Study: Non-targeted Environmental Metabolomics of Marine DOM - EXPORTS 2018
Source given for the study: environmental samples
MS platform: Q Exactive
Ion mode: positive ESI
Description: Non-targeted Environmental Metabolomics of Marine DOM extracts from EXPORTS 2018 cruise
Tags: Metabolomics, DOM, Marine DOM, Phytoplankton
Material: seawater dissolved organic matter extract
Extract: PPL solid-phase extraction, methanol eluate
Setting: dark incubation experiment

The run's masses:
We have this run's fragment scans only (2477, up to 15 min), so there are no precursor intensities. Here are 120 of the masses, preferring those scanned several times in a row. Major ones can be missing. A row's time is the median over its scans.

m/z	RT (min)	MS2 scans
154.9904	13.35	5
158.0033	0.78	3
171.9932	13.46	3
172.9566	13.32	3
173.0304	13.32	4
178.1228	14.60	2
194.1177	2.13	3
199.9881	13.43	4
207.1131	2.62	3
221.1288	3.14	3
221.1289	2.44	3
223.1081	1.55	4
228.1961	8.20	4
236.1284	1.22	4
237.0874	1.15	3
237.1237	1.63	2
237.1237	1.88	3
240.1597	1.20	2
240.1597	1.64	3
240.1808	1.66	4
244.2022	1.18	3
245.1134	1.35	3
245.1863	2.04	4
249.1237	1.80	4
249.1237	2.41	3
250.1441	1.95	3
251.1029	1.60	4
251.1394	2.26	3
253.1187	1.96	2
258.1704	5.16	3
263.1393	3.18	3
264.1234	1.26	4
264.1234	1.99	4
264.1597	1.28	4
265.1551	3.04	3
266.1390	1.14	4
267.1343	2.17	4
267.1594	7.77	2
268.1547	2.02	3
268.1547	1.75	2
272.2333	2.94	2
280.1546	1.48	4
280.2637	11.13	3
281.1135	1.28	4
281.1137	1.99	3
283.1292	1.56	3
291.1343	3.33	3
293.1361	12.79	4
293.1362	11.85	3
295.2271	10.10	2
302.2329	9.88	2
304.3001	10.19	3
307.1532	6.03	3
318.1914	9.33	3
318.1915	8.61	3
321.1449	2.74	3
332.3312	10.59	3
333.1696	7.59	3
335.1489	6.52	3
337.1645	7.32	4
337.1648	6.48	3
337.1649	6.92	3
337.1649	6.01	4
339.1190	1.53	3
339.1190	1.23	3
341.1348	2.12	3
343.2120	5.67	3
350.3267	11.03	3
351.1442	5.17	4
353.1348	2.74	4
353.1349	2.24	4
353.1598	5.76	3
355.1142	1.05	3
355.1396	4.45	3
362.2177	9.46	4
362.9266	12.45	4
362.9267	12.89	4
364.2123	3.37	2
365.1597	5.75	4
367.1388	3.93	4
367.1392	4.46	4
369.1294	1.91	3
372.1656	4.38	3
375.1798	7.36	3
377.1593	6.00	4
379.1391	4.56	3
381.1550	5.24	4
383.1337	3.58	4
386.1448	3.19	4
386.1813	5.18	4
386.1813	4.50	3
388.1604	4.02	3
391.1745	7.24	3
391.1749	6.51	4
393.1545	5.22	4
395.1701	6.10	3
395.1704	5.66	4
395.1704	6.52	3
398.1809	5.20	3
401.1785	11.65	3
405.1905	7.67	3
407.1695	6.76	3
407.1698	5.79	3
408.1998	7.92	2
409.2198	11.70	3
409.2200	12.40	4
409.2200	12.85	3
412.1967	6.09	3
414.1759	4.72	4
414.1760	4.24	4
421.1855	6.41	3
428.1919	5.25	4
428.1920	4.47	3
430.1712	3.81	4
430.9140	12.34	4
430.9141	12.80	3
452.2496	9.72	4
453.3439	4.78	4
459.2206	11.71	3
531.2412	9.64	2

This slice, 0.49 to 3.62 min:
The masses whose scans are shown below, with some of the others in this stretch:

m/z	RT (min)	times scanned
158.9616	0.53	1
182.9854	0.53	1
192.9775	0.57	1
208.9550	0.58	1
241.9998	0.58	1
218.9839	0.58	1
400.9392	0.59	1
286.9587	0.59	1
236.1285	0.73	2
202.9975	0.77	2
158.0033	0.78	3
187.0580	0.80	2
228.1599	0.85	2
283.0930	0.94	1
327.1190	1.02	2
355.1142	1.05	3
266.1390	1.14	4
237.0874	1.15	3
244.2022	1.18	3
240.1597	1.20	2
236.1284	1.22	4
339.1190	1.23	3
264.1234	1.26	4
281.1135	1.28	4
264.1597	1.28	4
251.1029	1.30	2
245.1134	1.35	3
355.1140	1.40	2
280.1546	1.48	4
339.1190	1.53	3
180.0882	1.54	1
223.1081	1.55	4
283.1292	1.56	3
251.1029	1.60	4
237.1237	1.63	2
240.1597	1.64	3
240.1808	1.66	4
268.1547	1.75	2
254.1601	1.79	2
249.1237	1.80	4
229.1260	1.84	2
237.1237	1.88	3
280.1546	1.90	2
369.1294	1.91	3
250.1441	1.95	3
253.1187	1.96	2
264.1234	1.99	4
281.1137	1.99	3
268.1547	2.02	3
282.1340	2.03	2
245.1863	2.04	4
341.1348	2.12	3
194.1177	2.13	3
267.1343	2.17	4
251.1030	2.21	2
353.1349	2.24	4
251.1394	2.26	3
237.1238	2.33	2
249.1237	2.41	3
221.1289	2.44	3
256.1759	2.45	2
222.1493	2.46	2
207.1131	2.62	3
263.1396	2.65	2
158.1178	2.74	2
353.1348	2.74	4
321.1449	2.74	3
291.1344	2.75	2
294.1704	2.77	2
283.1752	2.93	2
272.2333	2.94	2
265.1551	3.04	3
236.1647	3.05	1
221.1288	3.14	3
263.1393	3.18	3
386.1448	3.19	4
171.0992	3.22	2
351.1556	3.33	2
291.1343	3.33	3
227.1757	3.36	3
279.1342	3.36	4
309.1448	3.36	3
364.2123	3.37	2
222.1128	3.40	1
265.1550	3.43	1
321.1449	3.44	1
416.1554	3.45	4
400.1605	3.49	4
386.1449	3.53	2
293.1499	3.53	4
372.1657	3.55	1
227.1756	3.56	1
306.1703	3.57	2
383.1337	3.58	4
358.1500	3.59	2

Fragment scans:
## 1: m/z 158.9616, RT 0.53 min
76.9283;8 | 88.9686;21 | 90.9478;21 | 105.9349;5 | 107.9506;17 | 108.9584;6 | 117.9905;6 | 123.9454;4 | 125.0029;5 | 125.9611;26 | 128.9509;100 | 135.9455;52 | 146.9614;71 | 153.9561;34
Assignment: Reads as salt cluster ion. (p = 0.80)

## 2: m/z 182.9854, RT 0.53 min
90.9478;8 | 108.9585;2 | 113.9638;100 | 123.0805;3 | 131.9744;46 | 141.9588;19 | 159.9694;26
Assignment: Reads as inorganic or metal-containing ion. (p = 0.80)

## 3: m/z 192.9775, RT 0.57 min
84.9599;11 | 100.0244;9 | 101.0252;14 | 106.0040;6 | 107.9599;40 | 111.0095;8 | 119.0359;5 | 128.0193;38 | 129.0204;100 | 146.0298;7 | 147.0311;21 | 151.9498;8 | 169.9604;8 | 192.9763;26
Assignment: Probably not a sample metabolite as such: calcium adduct ion, CaC3H4N3O3Na+. This scan alone may not settle the call. (p = 0.74)

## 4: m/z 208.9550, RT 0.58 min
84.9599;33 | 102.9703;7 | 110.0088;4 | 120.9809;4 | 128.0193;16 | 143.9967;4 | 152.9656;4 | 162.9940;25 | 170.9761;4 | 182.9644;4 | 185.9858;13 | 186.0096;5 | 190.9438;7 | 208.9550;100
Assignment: Reads as inorganic or metal-containing ion. This scan alone may not settle the call. (p = 0.78)

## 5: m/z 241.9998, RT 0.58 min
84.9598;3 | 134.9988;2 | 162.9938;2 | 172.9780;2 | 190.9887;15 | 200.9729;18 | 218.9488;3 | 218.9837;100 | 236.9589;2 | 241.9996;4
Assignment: Reads as inorganic or metal-containing ion. (p = 0.80)

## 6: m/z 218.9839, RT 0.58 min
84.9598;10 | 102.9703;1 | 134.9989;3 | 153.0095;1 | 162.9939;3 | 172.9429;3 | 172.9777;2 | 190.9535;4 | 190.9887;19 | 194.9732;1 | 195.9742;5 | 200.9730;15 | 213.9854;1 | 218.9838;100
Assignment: Reads as inorganic or metal-containing ion. (p = 0.80)

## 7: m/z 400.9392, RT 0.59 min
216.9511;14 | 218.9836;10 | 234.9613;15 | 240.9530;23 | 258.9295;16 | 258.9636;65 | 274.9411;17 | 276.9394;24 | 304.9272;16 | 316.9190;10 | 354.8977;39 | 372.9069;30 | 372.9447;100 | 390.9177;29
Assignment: Reads as inorganic or metal-containing ion. (p = 0.80)

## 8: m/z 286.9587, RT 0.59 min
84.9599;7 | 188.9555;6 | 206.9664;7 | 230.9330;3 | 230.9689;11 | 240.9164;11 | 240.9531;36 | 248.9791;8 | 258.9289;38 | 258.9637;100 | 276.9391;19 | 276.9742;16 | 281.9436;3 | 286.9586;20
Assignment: Reads as inorganic or metal-containing ion. (p = 0.80)

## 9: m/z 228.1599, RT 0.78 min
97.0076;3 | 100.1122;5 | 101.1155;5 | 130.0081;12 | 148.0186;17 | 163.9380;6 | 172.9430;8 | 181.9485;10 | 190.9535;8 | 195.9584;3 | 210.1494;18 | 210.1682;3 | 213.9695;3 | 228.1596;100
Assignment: The ion is C12H22NO3+. This scan alone may not settle the call.

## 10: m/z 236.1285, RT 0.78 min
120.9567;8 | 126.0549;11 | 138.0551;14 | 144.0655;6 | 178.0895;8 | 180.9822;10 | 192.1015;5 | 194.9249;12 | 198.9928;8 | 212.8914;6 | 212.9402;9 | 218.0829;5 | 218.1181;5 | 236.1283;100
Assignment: The ion is C13H18NO3+. This scan alone may not settle the call.

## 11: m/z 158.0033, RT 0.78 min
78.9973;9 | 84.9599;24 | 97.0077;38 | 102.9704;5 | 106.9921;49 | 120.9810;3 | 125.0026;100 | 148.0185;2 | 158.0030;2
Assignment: Probably not a sample metabolite as such: calcium adduct ion, CaC6H4N3+. (p = 0.67)

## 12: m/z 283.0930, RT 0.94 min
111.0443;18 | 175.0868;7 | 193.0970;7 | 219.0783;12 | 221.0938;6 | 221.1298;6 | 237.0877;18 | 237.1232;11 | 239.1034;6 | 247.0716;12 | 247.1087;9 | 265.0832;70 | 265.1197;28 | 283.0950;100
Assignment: C12H15N2O6+; most likely C12H14N2O6 as [M+H]+. No structure assigned.

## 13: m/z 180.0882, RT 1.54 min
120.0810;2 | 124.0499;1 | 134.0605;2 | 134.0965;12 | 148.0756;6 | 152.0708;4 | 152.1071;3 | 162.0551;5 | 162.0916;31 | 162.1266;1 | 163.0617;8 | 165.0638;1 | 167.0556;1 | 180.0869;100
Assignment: Best ion formula, uncertain: C7H10N5O+. This scan alone may not settle the call.

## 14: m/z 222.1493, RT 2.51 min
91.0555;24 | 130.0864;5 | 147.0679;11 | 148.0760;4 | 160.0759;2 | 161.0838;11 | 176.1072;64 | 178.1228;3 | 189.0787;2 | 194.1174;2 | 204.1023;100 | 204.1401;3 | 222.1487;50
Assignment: The ion is C13H20NO2+.

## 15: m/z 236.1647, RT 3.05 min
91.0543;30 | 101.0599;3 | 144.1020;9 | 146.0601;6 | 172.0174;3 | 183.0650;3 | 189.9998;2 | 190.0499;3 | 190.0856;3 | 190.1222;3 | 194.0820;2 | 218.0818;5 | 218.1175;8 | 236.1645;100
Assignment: C14H22NO2+; most likely C14H21NO2 as [M+H]+. No structure assigned. (p = 0.71).
Ranked candidates for C14H21NO2 [M+H]+: 5-(1-phenylpropan-2-ylamino)pentanoic acid, CC(Cc1ccccc1)NCCCCC(=O)O 0.18; 3-methyl-2-(1-phenylpropan-2-ylamino)butanoic acid, CC(Cc1ccccc1)NC(C(=O)O)C(C)C 0.04; something else 0.78
Assigned peaks: m/z 236.1645 C14H22NO2+ (precursor); m/z 190.1222 C12H16NO+ (C2H6O lost); m/z 144.1020 C7H14NO2+ (C7H8 lost); m/z 101.0599 C5H9O2+; m/z 91.0543 C7H7+

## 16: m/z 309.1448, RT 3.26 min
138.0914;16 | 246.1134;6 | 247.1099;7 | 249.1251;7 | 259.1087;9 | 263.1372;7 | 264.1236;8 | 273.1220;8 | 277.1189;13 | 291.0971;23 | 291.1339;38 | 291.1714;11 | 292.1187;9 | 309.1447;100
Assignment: The ion is C15H21N2O5+. (p = 0.99).
Assigned peaks: m/z 309.1447 C15H21N2O5+ (precursor); m/z 292.1187 C15H18NO5+ (NH3 lost); m/z 291.1339 C15H19N2O4+ (H2O lost); m/z 277.1189 C14H17N2O4+ (CH4O lost); m/z 264.1236 C14H18NO4+ (CH3NO lost); m/z 259.1087 C14H15N2O3+; m/z 246.1134 C14H16NO3+ (CH5NO2 lost); m/z 138.0914 C8H12NO+

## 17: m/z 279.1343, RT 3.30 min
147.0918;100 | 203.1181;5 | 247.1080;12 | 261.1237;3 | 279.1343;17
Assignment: The ion is C14H19N2O4+. (p = 0.99).
Assigned peaks: m/z 279.1343 C14H19N2O4+ (precursor); m/z 247.1080 C13H15N2O3+ (CH4O lost); m/z 203.1181 C12H15N2O+ (C2H4O3 lost); m/z 147.0918 C9H11N2+

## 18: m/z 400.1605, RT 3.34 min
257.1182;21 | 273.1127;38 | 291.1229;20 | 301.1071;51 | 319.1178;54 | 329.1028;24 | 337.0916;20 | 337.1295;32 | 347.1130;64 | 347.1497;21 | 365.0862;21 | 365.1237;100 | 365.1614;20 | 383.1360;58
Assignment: C18H26NO9+; most likely C18H22O9 as [M+NH4]+. No structure assigned. (p = 0.97).
Assigned peaks: m/z 365.1237 C18H21O8+ (H2O + NH3 lost); m/z 347.1130 C18H19O7+ (2 H2O + NH3 lost); m/z 337.1295 C17H21O7+ (CH5NO2 lost); m/z 337.0916 C16H17O8+; m/z 329.1028 C18H17O6+; m/z 319.1178 C17H19O6+; m/z 301.1071 C17H17O5+; m/z 291.1229 C16H19O5+; m/z 273.1127 C16H17O4+; m/z 257.1182 C16H17O3+

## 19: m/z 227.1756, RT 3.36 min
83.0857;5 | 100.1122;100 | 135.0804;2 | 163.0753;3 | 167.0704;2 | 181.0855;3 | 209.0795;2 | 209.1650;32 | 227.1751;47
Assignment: The ion is C12H23N2O2+. (p = 1.00).
Assigned peaks: m/z 227.1751 C12H23N2O2+ (precursor); m/z 209.1650 C12H21N2O+ (H2O lost); m/z 100.1122 C6H14N+; m/z 83.0857 C6H11+

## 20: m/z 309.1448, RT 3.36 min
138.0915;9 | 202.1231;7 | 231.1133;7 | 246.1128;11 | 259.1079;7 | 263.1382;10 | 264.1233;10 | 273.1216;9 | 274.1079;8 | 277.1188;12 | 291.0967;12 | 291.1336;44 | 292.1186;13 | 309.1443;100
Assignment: The ion is C15H21N2O5+. (p = 1.00).
Assigned peaks: m/z 309.1443 C15H21N2O5+ (precursor); m/z 292.1186 C15H18NO5+ (NH3 lost); m/z 291.1336 C15H19N2O4+ (H2O lost); m/z 277.1188 C14H17N2O4+ (CH4O lost); m/z 274.1079 C15H16NO4+ (H2O + NH3 lost); m/z 264.1233 C14H18NO4+ (CH3NO lost); m/z 259.1079 C14H15N2O3+; m/z 246.1128 C14H16NO3+ (CH5NO2 lost); m/z 231.1133 C13H15N2O2+ (C2H6O3 lost); m/z 202.1231 C13H16NO+; m/z 138.0915 C8H12NO+

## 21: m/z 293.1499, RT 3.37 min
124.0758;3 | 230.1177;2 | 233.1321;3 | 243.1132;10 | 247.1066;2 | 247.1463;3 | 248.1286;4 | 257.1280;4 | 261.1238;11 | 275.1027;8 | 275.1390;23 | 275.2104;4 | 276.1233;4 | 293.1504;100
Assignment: The ion is C15H21N2O4+. (p = 0.97).
Assigned peaks: m/z 293.1504 C15H21N2O4+ (precursor); m/z 276.1233 C15H18NO4+ (NH3 lost); m/z 275.1390 C15H19N2O3+ (H2O lost); m/z 261.1238 C14H17N2O3+ (CH4O lost); m/z 257.1280 C15H17N2O2+ (2 H2O lost); m/z 248.1286 C14H18NO3+ (CH3NO lost); m/z 243.1132 C14H15N2O2+; m/z 230.1177 C14H16NO2+ (CH5NO2 lost); m/z 124.0758 C7H10NO+

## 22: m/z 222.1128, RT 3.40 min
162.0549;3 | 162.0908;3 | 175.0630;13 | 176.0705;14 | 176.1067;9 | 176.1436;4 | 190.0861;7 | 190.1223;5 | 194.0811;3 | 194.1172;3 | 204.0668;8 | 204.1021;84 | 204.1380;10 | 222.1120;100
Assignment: C12H16NO3+; most likely C12H15NO3 as [M+H]+. No structure assigned. (p = 0.92).
Assigned peaks: m/z 222.1120 C12H16NO3+ (precursor); m/z 204.1021 C12H14NO2+ (H2O lost); m/z 190.0861 C11H12NO2+ (CH4O lost); m/z 176.1067 C11H14NO+ (CH2O2 lost); m/z 176.0705 C10H10NO2+ (C2H6O lost); m/z 175.0630 C10H9NO2+•; m/z 162.0908 C10H12NO+ (C2H4O2 lost)

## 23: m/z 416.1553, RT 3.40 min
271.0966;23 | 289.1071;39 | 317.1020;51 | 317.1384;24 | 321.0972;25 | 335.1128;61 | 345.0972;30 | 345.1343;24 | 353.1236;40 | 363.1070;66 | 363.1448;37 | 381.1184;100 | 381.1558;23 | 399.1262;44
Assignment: The ion is C18H26NO10+. (p = 1.00).
Assigned peaks: m/z 381.1184 C18H21O9+ (H2O + NH3 lost); m/z 363.1070 C18H19O8+ (2 H2O + NH3 lost); m/z 353.1236 C17H21O8+ (CH5NO2 lost); m/z 345.0972 C18H17O7+; m/z 335.1128 C17H19O7+; m/z 321.0972 C16H17O7+; m/z 317.1020 C17H17O6+; m/z 289.1071 C16H17O5+; m/z 271.0966 C16H15O4+

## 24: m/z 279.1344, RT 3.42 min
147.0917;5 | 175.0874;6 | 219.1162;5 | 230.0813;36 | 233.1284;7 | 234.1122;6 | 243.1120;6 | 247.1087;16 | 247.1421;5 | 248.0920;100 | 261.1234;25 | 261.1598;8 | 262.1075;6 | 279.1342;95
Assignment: The ion is C14H19N2O4+. (p = 0.95).
Assigned peaks: m/z 279.1342 C14H19N2O4+ (precursor); m/z 262.1075 C14H16NO4+ (NH3 lost); m/z 261.1234 C14H17N2O3+ (H2O lost); m/z 248.0920 C13H14NO4+ (CH5N lost); m/z 247.1087 C13H15N2O3+ (CH4O lost); m/z 234.1122 C13H16NO3+ (CH3NO lost); m/z 233.1284 C13H17N2O2+ (CH2O2 lost); m/z 230.0813 C13H12NO3+; m/z 175.0874 C10H11N2O+; m/z 147.0917 C9H11N2+

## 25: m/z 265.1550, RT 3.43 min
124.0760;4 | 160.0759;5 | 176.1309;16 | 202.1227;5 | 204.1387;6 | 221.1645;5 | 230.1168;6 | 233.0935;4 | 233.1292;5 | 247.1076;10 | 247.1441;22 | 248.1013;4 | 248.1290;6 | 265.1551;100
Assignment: The ion is C14H21N2O3+. (p = 0.99).
Assigned peaks: m/z 265.1551 C14H21N2O3+ (precursor); m/z 248.1290 C14H18NO3+ (NH3 lost); m/z 247.1441 C14H19N2O2+ (H2O lost); m/z 233.1292 C13H17N2O2+ (CH4O lost); m/z 230.1168 C14H16NO2+ (H2O + NH3 lost); m/z 221.1645 C13H21N2O+ (CO2 lost); m/z 204.1387 C13H18NO+ (CH3NO2 lost); m/z 202.1227 C13H16NO+ (CH5NO2 lost); m/z 176.1309 C11H16N2+•; m/z 160.0759 C10H10NO+; m/z 124.0760 C7H10NO+

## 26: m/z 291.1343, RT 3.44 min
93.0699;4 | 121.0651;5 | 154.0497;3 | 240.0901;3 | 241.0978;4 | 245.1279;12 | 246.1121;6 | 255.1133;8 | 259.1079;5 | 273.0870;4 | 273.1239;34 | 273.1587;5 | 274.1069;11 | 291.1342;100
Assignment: The ion is C15H19N2O4+. (p = 0.99).
Assigned peaks: m/z 291.1342 C15H19N2O4+ (precursor); m/z 274.1069 C15H16NO4+ (NH3 lost); m/z 273.1239 C15H17N2O3+ (H2O lost); m/z 259.1079 C14H15N2O3+ (CH4O lost); m/z 255.1133 C15H15N2O2+ (2 H2O lost); m/z 246.1121 C14H16NO3+ (CH3NO lost); m/z 245.1279 C14H17N2O2+ (CH2O2 lost); m/z 241.0978 C14H13N2O2+; m/z 154.0497 C7H8NO3+; m/z 121.0651 C8H9O+; m/z 93.0699 C7H9+

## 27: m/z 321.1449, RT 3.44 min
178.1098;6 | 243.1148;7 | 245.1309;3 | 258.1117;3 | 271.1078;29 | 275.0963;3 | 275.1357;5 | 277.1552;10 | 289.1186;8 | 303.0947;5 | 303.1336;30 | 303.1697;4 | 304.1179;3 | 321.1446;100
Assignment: The ion is C16H21N2O5+. (p = 0.97).
Assigned peaks: m/z 321.1446 C16H21N2O5+ (precursor); m/z 304.1179 C16H18NO5+ (NH3 lost); m/z 303.1336 C16H19N2O4+ (H2O lost); m/z 289.1186 C15H17N2O4+ (CH4O lost); m/z 277.1552 C15H21N2O3+ (CO2 lost); m/z 271.1078 C15H15N2O3+; m/z 178.1098 C10H14N2O+•

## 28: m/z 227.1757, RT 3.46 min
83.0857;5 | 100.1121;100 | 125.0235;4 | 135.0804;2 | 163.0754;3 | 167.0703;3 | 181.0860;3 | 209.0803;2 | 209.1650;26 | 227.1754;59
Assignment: The ion is C12H23N2O2+. (p = 1.00).
Assigned peaks: m/z 227.1754 C12H23N2O2+ (precursor); m/z 209.1650 C12H21N2O+ (H2O lost); m/z 100.1121 C6H14N+; m/z 83.0857 C6H11+

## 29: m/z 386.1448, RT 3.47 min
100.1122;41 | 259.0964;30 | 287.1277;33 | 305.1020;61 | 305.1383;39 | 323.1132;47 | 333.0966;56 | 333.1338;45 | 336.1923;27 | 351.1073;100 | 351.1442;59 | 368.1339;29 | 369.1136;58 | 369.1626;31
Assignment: The ion is C17H24NO9+. (p = 1.00).
Assigned peaks: m/z 368.1339 C17H22NO8+ (H2O lost); m/z 351.1073 C17H19O8+ (H2O + NH3 lost); m/z 333.0966 C17H17O7+ (2 H2O + NH3 lost); m/z 323.1132 C16H19O7+ (CH5NO2 lost); m/z 305.1020 C16H17O6+; m/z 259.0964 C15H15O4+

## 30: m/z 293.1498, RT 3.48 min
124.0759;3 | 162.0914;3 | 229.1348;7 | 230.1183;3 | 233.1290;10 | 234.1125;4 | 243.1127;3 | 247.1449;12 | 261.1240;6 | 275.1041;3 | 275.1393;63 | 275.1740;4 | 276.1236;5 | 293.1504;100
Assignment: The ion is C15H21N2O4+. (p = 1.00).
Assigned peaks: m/z 293.1504 C15H21N2O4+ (precursor); m/z 276.1236 C15H18NO4+ (NH3 lost); m/z 275.1393 C15H19N2O3+ (H2O lost); m/z 261.1240 C14H17N2O3+ (CH4O lost); m/z 247.1449 C14H19N2O2+ (CH2O2 lost); m/z 243.1127 C14H15N2O2+; m/z 234.1125 C13H16NO3+ (C2H5NO lost); m/z 233.1290 C13H17N2O2+ (C2H4O2 lost); m/z 230.1183 C14H16NO2+ (CH5NO2 lost); m/z 229.1348 C14H17N2O+ (CH2O2 + H2O lost); m/z 162.0914 C10H12NO+; m/z 124.0759 C7H10NO+

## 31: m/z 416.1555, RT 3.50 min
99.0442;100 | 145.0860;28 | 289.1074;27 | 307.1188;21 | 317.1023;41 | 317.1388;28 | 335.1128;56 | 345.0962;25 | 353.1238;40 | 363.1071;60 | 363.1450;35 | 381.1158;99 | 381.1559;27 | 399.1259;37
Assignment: C18H26NO10+; most likely C18H22O10 as [M+NH4]+. No structure assigned. (p = 0.99).
Assigned peaks: m/z 363.1071 C18H19O8+ (2 H2O + NH3 lost); m/z 353.1238 C17H21O8+ (CH5NO2 lost); m/z 335.1128 C17H19O7+; m/z 317.1023 C17H17O6+; m/z 307.1188 C16H19O6+; m/z 289.1074 C16H17O5+; m/z 145.0860 C7H13O3+; m/z 99.0442 C5H7O2+

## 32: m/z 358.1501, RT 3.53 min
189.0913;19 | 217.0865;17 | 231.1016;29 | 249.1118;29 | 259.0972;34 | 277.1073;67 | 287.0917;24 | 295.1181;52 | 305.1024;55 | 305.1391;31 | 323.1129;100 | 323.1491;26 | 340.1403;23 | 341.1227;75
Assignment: The ion is C16H24NO8+. (p = 1.00).
Assigned peaks: m/z 341.1227 C16H21O8+ (NH3 lost); m/z 340.1403 C16H22NO7+ (H2O lost); m/z 323.1129 C16H19O7+ (H2O + NH3 lost); m/z 305.1024 C16H17O6+ (2 H2O + NH3 lost); m/z 295.1181 C15H19O6+ (CH5NO2 lost); m/z 287.0917 C16H15O5+; m/z 277.1073 C15H17O5+; m/z 259.0972 C15H15O4+; m/z 249.1118 C14H17O4+; m/z 231.1016 C14H15O3+; m/z 217.0865 C13H13O3+; m/z 189.0913 C12H13O2+

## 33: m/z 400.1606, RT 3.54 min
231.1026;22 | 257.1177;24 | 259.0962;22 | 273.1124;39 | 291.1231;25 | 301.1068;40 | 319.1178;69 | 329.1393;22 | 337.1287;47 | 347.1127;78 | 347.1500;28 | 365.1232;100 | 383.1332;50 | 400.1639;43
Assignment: C18H26NO9+; most likely C18H22O9 as [M+NH4]+. No structure assigned. (p = 0.97).
Assigned peaks: m/z 400.1639 C18H26NO9+ (precursor); m/z 383.1332 C18H23O9+ (NH3 lost); m/z 365.1232 C18H21O8+ (H2O + NH3 lost); m/z 347.1127 C18H19O7+ (2 H2O + NH3 lost); m/z 337.1287 C17H21O7+ (CH5NO2 lost); m/z 319.1178 C17H19O6+; m/z 301.1068 C17H17O5+; m/z 291.1231 C16H19O5+; m/z 273.1124 C16H17O4+; m/z 259.0962 C15H15O4+; m/z 257.1177 C16H17O3+; m/z 231.1026 C14H15O3+

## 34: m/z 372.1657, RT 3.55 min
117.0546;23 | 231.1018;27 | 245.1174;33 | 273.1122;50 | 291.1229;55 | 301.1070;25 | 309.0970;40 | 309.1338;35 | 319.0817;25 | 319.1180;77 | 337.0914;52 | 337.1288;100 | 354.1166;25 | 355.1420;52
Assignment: C17H26NO8+; most likely C17H22O8 as [M+NH4]+. No structure assigned. (p = 0.96).
Assigned peaks: m/z 337.1288 C17H21O7+ (H2O + NH3 lost); m/z 319.1180 C17H19O6+ (2 H2O + NH3 lost); m/z 309.1338 C16H21O6+ (CH5NO2 lost); m/z 309.0970 C15H17O7+; m/z 301.1070 C17H17O5+; m/z 291.1229 C16H19O5+; m/z 273.1122 C16H17O4+; m/z 245.1174 C15H17O3+; m/z 231.1018 C14H15O3+; m/z 117.0546 C5H9O3+

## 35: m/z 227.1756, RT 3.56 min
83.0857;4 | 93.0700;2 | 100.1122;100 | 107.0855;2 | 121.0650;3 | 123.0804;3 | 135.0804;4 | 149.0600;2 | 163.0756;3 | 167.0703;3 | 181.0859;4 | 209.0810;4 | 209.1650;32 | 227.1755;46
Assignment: The ion is C12H23N2O2+. (p = 1.00).
Assigned peaks: m/z 227.1755 C12H23N2O2+ (precursor); m/z 209.1650 C12H21N2O+ (H2O lost); m/z 100.1122 C6H14N+; m/z 83.0857 C6H11+

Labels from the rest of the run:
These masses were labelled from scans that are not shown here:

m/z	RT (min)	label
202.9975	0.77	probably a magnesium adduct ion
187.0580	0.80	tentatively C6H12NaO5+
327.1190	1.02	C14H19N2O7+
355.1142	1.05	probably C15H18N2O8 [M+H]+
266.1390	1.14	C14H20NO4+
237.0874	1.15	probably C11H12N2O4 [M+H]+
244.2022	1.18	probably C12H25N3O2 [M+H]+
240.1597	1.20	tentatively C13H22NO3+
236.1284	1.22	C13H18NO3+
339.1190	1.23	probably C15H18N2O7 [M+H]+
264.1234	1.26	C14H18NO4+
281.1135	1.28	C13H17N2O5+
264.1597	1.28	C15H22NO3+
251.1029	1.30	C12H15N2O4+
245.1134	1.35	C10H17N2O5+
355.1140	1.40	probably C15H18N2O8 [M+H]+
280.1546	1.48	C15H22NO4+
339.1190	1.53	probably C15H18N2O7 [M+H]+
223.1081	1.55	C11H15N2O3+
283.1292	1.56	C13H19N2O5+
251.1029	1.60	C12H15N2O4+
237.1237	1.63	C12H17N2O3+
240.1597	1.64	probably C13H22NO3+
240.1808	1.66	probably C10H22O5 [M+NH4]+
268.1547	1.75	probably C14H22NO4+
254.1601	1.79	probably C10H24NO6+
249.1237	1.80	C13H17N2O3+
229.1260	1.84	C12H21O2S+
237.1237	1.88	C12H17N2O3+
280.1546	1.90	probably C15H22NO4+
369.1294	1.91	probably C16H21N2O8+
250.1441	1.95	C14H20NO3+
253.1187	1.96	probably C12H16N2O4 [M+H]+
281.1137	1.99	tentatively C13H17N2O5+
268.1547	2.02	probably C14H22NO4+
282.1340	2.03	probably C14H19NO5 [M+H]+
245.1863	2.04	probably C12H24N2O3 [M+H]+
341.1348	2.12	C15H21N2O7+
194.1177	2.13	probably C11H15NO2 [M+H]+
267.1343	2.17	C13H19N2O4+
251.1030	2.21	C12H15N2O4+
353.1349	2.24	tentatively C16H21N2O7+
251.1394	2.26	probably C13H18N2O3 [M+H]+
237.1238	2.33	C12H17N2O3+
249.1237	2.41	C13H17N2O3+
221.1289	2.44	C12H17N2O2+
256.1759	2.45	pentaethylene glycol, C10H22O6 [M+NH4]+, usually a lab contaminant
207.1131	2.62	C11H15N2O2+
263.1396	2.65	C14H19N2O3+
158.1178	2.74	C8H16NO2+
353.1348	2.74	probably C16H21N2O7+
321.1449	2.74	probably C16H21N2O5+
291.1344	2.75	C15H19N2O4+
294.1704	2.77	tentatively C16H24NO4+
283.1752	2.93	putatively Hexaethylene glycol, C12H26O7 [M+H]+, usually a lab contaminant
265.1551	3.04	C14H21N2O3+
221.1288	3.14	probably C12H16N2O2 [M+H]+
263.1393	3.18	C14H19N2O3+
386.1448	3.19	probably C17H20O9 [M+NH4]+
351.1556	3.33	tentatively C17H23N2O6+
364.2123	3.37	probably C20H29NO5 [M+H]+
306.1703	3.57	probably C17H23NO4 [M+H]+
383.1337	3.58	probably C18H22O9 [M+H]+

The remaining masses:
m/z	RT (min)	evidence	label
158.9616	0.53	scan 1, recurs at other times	probably a salt cluster ion (perhaps background, or a peak's tail)
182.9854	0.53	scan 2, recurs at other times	probably an inorganic or metal-containing ion (perhaps background, or a peak's tail)
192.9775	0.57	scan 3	probably a calcium adduct ion
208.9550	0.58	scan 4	probably an inorganic or metal-containing ion
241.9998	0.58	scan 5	probably an inorganic or metal-containing ion
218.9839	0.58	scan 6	probably an inorganic or metal-containing ion
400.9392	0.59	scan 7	probably an inorganic or metal-containing ion
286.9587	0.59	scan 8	probably an inorganic or metal-containing ion
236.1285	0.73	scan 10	probably C13H18NO3+
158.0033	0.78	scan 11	probably a calcium adduct ion
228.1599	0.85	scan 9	probably C12H22NO3+
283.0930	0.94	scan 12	probably C12H14N2O6 [M+H]+
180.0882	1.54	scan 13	tentatively C7H10N5O+
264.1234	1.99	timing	probably [M+H-H2O]+ of the molecule that gives 282.1340 (C14H19NO5)
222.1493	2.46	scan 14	probably C13H20NO2+
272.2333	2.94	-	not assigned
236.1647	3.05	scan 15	probably C14H21NO2 [M+H]+
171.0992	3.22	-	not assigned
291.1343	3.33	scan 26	C15H19N2O4+
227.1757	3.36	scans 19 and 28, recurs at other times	C12H23N2O2+ (perhaps background, or a peak's tail)
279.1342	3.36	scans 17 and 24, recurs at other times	C14H19N2O4+ (perhaps background, or a peak's tail)
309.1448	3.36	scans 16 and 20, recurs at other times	C15H21N2O5+ (perhaps background, or a peak's tail)
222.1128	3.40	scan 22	probably C12H15NO3 [M+H]+
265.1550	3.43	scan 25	C14H21N2O3+
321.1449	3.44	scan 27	C16H21N2O5+
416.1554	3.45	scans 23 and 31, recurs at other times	probably C18H22O10 [M+NH4]+ (perhaps background, or a peak's tail)
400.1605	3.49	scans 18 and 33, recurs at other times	probably C18H22O9 [M+NH4]+ (perhaps background, or a peak's tail)
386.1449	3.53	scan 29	C17H24NO9+
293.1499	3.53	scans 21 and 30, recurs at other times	C15H21N2O4+ (perhaps background, or a peak's tail)
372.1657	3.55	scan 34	probably C17H22O8 [M+NH4]+
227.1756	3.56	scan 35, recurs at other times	C12H23N2O2+ (perhaps background, or a peak's tail)
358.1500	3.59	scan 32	C16H24NO8+

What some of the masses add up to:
- At 2.03 min, 2 masses probably come from one molecule, C14H19NO5: 282.1340 [M+H]+ and 264.1234 [M+H-H2O]+.